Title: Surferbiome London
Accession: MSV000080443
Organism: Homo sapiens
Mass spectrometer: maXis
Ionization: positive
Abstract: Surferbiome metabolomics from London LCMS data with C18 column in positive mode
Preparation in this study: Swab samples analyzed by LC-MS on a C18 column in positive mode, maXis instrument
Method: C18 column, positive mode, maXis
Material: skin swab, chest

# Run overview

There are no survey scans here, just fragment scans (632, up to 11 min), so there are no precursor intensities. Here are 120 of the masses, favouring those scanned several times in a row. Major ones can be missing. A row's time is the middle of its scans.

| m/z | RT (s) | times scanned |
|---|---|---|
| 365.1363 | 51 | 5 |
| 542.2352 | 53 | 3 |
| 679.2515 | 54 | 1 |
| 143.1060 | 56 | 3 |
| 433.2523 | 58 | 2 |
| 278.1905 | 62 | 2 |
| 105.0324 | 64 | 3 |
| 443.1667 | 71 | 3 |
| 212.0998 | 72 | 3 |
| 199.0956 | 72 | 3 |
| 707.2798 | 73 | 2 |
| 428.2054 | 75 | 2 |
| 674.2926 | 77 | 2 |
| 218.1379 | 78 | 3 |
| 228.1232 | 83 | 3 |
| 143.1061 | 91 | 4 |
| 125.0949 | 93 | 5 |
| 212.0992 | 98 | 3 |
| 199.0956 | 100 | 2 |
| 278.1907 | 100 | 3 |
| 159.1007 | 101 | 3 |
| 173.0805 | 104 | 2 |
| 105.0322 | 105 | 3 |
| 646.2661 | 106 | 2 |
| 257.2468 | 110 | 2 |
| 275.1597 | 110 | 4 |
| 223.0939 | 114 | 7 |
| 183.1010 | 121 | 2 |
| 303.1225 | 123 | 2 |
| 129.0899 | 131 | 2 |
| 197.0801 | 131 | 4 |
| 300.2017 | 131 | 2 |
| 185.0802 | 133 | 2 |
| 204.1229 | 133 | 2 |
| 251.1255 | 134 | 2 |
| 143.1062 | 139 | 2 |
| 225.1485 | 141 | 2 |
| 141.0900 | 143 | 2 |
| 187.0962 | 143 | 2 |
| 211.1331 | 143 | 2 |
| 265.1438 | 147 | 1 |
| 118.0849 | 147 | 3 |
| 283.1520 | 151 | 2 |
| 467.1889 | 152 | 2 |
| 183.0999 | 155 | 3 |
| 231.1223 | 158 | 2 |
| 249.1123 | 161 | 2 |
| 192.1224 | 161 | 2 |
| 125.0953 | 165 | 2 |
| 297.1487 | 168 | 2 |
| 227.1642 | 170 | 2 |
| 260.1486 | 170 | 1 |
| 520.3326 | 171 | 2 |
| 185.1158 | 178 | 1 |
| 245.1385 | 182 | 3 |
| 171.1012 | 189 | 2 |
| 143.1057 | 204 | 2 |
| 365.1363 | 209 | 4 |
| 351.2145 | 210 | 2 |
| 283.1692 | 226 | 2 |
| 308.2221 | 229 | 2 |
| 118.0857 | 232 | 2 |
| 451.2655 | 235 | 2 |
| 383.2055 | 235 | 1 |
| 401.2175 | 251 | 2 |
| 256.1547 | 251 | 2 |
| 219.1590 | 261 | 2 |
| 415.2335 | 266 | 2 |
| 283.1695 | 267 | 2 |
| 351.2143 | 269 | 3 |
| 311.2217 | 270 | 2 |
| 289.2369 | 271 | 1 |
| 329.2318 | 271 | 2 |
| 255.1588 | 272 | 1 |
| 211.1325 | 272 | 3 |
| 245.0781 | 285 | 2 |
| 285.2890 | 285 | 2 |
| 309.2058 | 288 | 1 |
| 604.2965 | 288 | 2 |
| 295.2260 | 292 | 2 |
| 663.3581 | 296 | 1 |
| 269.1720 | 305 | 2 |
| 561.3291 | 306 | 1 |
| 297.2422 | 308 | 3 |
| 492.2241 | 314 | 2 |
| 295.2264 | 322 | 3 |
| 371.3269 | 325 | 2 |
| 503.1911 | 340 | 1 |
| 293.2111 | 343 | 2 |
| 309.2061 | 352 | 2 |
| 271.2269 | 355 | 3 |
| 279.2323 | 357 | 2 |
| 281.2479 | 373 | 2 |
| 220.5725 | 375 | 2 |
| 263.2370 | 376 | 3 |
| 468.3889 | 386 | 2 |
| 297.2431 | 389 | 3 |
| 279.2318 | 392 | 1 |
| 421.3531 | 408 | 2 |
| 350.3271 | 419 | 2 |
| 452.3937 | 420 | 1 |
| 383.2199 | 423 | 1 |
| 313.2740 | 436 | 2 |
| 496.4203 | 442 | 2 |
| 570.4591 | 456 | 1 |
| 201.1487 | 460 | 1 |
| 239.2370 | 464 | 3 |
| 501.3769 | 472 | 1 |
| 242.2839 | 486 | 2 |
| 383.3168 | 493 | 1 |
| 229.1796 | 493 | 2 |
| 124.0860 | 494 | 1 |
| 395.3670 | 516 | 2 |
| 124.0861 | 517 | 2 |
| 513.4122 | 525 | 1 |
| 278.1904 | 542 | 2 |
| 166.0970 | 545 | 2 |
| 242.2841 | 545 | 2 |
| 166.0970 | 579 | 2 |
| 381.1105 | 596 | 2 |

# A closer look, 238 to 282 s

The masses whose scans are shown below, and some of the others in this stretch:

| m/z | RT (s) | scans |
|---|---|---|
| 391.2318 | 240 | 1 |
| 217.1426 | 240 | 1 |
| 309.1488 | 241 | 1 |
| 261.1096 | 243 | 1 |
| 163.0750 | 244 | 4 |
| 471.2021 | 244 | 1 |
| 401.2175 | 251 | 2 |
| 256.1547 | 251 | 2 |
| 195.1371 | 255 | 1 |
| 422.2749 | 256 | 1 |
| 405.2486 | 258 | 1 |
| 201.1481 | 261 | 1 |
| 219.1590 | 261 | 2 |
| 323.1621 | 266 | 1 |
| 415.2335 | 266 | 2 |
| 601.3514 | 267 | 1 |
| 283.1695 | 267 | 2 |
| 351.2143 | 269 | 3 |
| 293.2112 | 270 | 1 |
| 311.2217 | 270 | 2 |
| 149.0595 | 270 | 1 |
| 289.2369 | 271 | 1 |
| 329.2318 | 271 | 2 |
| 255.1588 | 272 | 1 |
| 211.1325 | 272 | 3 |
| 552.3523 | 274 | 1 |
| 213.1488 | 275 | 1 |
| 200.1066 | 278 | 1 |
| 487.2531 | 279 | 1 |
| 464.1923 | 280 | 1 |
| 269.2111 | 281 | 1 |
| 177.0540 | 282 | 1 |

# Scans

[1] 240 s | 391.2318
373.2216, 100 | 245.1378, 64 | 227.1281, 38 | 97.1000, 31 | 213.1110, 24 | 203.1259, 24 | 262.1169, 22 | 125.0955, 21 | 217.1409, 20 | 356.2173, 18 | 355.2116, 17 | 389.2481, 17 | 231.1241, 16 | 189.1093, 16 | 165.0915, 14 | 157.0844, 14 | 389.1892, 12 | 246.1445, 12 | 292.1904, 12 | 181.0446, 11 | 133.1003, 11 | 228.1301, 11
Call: Best ion formula, uncertain: C19H35O8+.
Annotated peaks:
97.1000 = C7H13+
125.0955 = C8H13O+
133.1003 = C10H13+
157.0844 = C8H13O3+
203.1259 = C10H19O4+
213.1110 = C11H17O4+
227.1281 = C12H19O4+
245.1378 = C12H21O5+
355.2116 = C19H31O6+ (loss of 2 H2O)
356.2173 = C19H32O6+•
373.2216 = C19H33O7+ (loss of H2O)

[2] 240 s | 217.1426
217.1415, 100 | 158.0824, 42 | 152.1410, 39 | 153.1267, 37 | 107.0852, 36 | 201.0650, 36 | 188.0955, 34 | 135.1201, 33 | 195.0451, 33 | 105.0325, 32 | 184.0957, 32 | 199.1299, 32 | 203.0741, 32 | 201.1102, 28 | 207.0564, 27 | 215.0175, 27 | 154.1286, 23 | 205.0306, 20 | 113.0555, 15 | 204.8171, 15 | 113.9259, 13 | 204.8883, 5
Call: Best ion formula, uncertain: C11H21O4+. This scan alone may not settle the call.

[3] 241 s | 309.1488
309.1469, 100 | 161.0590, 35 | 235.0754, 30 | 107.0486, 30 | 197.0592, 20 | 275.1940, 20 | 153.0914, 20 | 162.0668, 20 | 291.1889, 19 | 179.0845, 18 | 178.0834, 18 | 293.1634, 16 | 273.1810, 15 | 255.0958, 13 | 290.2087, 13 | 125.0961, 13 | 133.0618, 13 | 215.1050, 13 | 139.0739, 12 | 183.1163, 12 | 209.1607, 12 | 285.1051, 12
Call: Best ion formula, uncertain: C20H21O3+.

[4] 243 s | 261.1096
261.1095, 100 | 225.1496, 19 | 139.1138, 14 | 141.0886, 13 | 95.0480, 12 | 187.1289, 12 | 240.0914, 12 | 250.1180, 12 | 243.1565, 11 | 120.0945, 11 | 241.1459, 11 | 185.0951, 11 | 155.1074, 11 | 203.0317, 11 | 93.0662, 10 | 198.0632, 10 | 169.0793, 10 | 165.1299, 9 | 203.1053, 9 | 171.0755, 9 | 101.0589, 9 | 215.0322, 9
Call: Best ion formula, uncertain: C13H18NaO4+. Another ion of the same compound would help confirm this.

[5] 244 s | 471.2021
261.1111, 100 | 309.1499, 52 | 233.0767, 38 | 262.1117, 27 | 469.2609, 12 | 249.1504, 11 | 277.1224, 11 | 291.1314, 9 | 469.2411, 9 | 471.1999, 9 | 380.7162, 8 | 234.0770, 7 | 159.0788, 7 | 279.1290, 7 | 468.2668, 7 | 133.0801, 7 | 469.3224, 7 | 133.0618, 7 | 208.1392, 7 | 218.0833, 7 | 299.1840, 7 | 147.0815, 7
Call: Best ion formula, uncertain: C24H32NaO8+. This scan alone may not settle the call.
Annotated peaks:
133.0618 = C7H10NaO+
159.0788 = C11H11O+
233.0767 = C11H14NaO4+
261.1111 = C15H17O4+
299.1840 = C16H27O5+
471.1999 = C24H32NaO8+ (precursor)

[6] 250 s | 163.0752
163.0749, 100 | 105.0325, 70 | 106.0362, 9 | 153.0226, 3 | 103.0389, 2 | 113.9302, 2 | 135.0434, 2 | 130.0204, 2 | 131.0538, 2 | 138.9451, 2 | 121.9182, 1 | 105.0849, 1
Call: C10H11O2+; most likely C10H10O2 as [M+H]+. No structure assigned.
Annotated peaks:
105.0325 = C7H5O+ (loss of C3H6O)
163.0749 = C10H11O2+ (precursor)

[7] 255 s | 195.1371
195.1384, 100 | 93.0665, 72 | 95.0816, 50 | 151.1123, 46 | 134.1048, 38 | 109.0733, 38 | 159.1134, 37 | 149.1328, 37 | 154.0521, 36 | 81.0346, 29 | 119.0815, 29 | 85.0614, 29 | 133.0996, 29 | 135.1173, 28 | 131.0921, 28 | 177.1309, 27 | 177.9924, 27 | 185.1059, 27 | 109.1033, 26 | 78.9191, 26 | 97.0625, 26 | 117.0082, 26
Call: Composition C12H19O2+; not identified further. This scan alone may not settle the call. Much of the strong signal is not assigned to this ion.

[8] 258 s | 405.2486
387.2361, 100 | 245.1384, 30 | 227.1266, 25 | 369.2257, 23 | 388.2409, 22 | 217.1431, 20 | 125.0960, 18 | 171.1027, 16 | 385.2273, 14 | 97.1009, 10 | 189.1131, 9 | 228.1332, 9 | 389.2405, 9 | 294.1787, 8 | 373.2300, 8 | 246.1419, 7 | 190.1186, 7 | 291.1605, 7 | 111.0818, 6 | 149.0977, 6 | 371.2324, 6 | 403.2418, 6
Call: Best ion formula, uncertain: C20H37O8+.
Annotated peaks:
97.1009 = C7H13+
125.0960 = C8H13O+
217.1431 = C11H21O4+
227.1266 = C12H19O4+
245.1384 = C12H21O5+
369.2257 = C20H33O6+ (loss of 2 H2O)
387.2361 = C20H35O7+ (loss of H2O)

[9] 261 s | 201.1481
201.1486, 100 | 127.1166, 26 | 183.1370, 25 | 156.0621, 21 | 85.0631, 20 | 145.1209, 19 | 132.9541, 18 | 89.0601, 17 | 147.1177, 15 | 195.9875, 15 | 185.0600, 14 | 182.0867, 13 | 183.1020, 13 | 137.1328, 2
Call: Best ion formula, uncertain: C11H21O3+. This scan alone may not settle the call.

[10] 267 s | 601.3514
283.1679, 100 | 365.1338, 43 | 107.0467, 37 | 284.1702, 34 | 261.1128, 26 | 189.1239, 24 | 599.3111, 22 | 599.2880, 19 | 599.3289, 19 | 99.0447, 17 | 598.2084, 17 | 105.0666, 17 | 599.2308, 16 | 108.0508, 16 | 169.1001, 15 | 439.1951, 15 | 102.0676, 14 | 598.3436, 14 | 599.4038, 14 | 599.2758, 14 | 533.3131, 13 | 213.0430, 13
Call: Best ion formula, uncertain: C38H49O6+. This scan alone may not settle the call. Much of the strong signal is not assigned to this ion.

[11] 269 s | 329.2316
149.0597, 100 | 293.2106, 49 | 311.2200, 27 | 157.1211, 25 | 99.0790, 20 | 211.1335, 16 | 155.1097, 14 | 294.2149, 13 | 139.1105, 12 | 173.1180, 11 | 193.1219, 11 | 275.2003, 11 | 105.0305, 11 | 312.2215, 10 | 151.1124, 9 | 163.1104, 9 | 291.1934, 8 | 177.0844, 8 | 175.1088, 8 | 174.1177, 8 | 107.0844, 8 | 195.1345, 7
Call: Composition C18H33O5+; not identified further. This scan alone may not settle the call.
Annotated peaks:
107.0844 = C8H11+
139.1105 = C9H15O+
149.0597 = C9H9O2+
157.1211 = C9H17O2+
163.1104 = C11H15O+
275.2003 = C18H27O2+ (loss of 3 H2O)
293.2106 = C18H29O3+ (loss of 2 H2O)
311.2200 = C18H31O4+ (loss of H2O)

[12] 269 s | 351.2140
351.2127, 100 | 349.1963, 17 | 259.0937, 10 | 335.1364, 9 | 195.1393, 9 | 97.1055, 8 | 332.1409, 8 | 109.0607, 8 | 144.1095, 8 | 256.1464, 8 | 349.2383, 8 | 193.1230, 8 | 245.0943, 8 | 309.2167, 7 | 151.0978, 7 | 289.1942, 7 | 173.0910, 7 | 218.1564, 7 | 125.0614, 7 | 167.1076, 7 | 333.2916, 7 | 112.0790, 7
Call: Best ion formula, uncertain: C18H32NaO5+. Another ion of the same compound would help confirm this.

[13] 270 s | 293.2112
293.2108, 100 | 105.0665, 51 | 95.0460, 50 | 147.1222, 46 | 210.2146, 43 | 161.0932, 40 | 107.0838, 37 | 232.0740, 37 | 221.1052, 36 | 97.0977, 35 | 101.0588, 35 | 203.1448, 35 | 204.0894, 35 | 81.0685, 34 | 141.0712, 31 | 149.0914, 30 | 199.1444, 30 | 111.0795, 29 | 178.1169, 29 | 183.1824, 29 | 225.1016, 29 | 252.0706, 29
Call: Best ion formula, uncertain: C18H29O3+. Much of the strong signal is not assigned to this ion.

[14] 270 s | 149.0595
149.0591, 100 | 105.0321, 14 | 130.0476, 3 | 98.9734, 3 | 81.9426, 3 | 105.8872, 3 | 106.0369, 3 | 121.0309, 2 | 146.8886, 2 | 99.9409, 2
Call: Best ion formula, uncertain: C9H9O2+.

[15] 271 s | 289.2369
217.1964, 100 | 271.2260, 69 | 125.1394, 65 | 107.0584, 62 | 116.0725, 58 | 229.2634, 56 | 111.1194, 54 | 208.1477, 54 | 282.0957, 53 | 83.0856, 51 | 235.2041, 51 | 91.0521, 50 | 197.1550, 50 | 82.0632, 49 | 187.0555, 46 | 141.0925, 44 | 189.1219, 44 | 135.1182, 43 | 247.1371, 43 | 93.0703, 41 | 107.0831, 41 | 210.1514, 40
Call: Best ion formula, uncertain: C16H33O4+. Much of the strong signal is not assigned to this ion.

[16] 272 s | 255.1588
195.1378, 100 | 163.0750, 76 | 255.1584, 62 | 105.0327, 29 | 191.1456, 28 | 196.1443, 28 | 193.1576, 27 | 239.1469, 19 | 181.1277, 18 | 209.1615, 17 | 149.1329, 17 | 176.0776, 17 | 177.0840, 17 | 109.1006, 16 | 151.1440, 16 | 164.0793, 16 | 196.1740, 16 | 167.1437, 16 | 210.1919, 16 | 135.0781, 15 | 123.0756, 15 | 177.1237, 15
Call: Best ion formula, uncertain: C14H23O4+. Much of the strong signal is not assigned to this ion.

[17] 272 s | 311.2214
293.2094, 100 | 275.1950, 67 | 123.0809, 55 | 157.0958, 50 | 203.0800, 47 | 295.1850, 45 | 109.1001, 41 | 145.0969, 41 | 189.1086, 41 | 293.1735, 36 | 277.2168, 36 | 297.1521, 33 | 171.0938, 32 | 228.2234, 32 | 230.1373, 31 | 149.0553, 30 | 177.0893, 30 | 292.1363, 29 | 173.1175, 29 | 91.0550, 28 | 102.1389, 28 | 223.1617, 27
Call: Neutral losses: H2O to 293.2094. Fragments with one fitting formula: 173.1175 C9H17O3+, 123.0809 C8H11O+, 109.1001 C8H13+.

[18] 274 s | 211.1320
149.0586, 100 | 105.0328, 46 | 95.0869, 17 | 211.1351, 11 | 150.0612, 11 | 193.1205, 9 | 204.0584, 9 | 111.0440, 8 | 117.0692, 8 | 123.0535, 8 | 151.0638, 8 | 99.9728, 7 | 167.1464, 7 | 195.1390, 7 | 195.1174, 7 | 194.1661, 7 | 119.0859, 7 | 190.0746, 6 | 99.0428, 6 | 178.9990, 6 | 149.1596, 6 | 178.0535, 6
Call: C12H19O3+; most likely C12H18O3 as [M+H]+. No structure assigned. This scan alone may not settle the call.
Annotated peaks:
99.0428 = C5H7O2+
105.0328 = C7H5O+
111.0440 = C6H7O2+
117.0692 = C9H9+
119.0859 = C9H11+ (loss of C3H8O3)
149.0586 = C9H9O2+
193.1205 = C12H17O2+ (loss of H2O)

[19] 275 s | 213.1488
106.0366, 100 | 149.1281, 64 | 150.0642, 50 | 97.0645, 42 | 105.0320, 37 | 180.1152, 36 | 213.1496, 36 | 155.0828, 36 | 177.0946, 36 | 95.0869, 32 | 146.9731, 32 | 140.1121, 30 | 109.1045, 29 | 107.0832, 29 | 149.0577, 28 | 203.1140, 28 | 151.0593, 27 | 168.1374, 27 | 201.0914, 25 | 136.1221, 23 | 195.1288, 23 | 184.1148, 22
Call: Best ion formula, uncertain: C12H21O3+. This scan alone may not settle the call. Much of the strong signal is not assigned to this ion.

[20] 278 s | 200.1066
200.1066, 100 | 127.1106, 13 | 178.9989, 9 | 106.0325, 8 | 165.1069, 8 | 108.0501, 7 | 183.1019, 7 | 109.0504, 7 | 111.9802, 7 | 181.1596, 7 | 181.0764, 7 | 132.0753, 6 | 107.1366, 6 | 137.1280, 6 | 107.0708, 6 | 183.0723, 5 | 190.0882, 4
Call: Best ion formula, uncertain: C13H14NO+. This scan alone may not settle the call.

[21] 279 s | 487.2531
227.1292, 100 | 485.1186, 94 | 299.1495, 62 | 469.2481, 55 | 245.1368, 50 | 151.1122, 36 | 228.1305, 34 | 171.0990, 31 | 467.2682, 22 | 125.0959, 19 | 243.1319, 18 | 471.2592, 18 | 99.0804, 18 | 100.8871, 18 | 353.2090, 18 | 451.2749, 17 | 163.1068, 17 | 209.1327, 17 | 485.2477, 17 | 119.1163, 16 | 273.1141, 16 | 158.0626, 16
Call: Neutral losses: HCl to 451.2749. Fragments with one fitting formula: 163.1068 C6H15N2O3+, 125.0959 C8H13O+, 99.0804 C6H11O+.

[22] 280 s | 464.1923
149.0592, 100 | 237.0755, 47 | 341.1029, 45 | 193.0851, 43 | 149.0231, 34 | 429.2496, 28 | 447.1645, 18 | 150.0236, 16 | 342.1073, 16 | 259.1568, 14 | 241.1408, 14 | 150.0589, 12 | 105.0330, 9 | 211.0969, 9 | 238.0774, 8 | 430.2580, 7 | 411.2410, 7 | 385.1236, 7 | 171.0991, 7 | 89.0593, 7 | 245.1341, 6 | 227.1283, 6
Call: C23H30NO9+; most likely C23H26O9 as [M+NH4]+. No structure assigned. This scan alone may not settle the call.
Annotated peaks:
89.0593 = C4H9O2+
105.0330 = C7H5O+
149.0231 = C8H5O3+
149.0592 = C9H9O2+
193.0851 = C11H13O3+
211.0969 = C11H15O4+
227.1283 = C12H19O4+
237.0755 = C12H13O5+
259.1568 = C16H21NO2+•
447.1645 = C23H27O9+ (loss of NH3)
Structure candidates for C23H26O9 [M+NH4]+, most likely first:
O=C(OCCOCCOC(=O)c1ccccc1C(=O)OCCOCCO)c1ccccc1 (in silico), p=18%
other, p=82%

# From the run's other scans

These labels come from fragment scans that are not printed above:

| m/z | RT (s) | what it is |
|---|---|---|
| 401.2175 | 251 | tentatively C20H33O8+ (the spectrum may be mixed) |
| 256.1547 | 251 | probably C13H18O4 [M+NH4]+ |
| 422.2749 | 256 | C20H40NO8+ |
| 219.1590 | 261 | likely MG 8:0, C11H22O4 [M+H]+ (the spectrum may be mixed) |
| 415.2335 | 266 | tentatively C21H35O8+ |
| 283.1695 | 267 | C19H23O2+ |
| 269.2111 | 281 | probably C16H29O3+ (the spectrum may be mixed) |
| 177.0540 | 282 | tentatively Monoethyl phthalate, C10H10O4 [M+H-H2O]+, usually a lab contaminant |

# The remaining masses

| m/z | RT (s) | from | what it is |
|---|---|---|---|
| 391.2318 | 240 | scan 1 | tentatively C19H35O8+ |
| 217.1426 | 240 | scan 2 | tentatively C11H21O4+ |
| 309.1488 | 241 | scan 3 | tentatively C20H21O3+ |
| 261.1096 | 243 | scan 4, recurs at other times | tentatively C13H18NaO4+ (perhaps background, or a peak's tail) |
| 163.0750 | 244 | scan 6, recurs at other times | probably C10H10O2 [M+H]+ (perhaps background, or a peak's tail) |
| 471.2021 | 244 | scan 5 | tentatively C24H32NaO8+ |
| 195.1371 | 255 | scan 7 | probably C12H19O2+ (the spectrum may be mixed) |
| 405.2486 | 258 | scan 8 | tentatively C20H37O8+ |
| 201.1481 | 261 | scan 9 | tentatively C11H21O3+ |
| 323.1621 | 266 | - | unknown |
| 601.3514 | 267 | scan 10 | tentatively C38H49O6+ (the spectrum may be mixed) |
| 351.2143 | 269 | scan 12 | tentatively C18H32NaO5+ |
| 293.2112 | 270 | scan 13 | tentatively C18H29O3+ (the spectrum may be mixed) |
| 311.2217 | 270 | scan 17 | unknown |
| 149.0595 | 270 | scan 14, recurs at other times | tentatively C9H9O2+ (perhaps background, or a peak's tail) |
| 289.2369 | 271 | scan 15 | tentatively C16H33O4+ (the spectrum may be mixed) |
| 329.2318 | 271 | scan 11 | probably C18H33O5+ |
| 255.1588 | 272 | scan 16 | tentatively C14H23O4+ (the spectrum may be mixed) |
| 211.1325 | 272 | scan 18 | probably C12H18O3 [M+H]+ |
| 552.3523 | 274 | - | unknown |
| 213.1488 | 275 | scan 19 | tentatively C12H21O3+ (the spectrum may be mixed) |
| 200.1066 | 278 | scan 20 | tentatively C13H14NO+ |
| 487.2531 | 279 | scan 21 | unknown |
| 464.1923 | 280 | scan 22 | probably C23H26O9 [M+NH4]+ |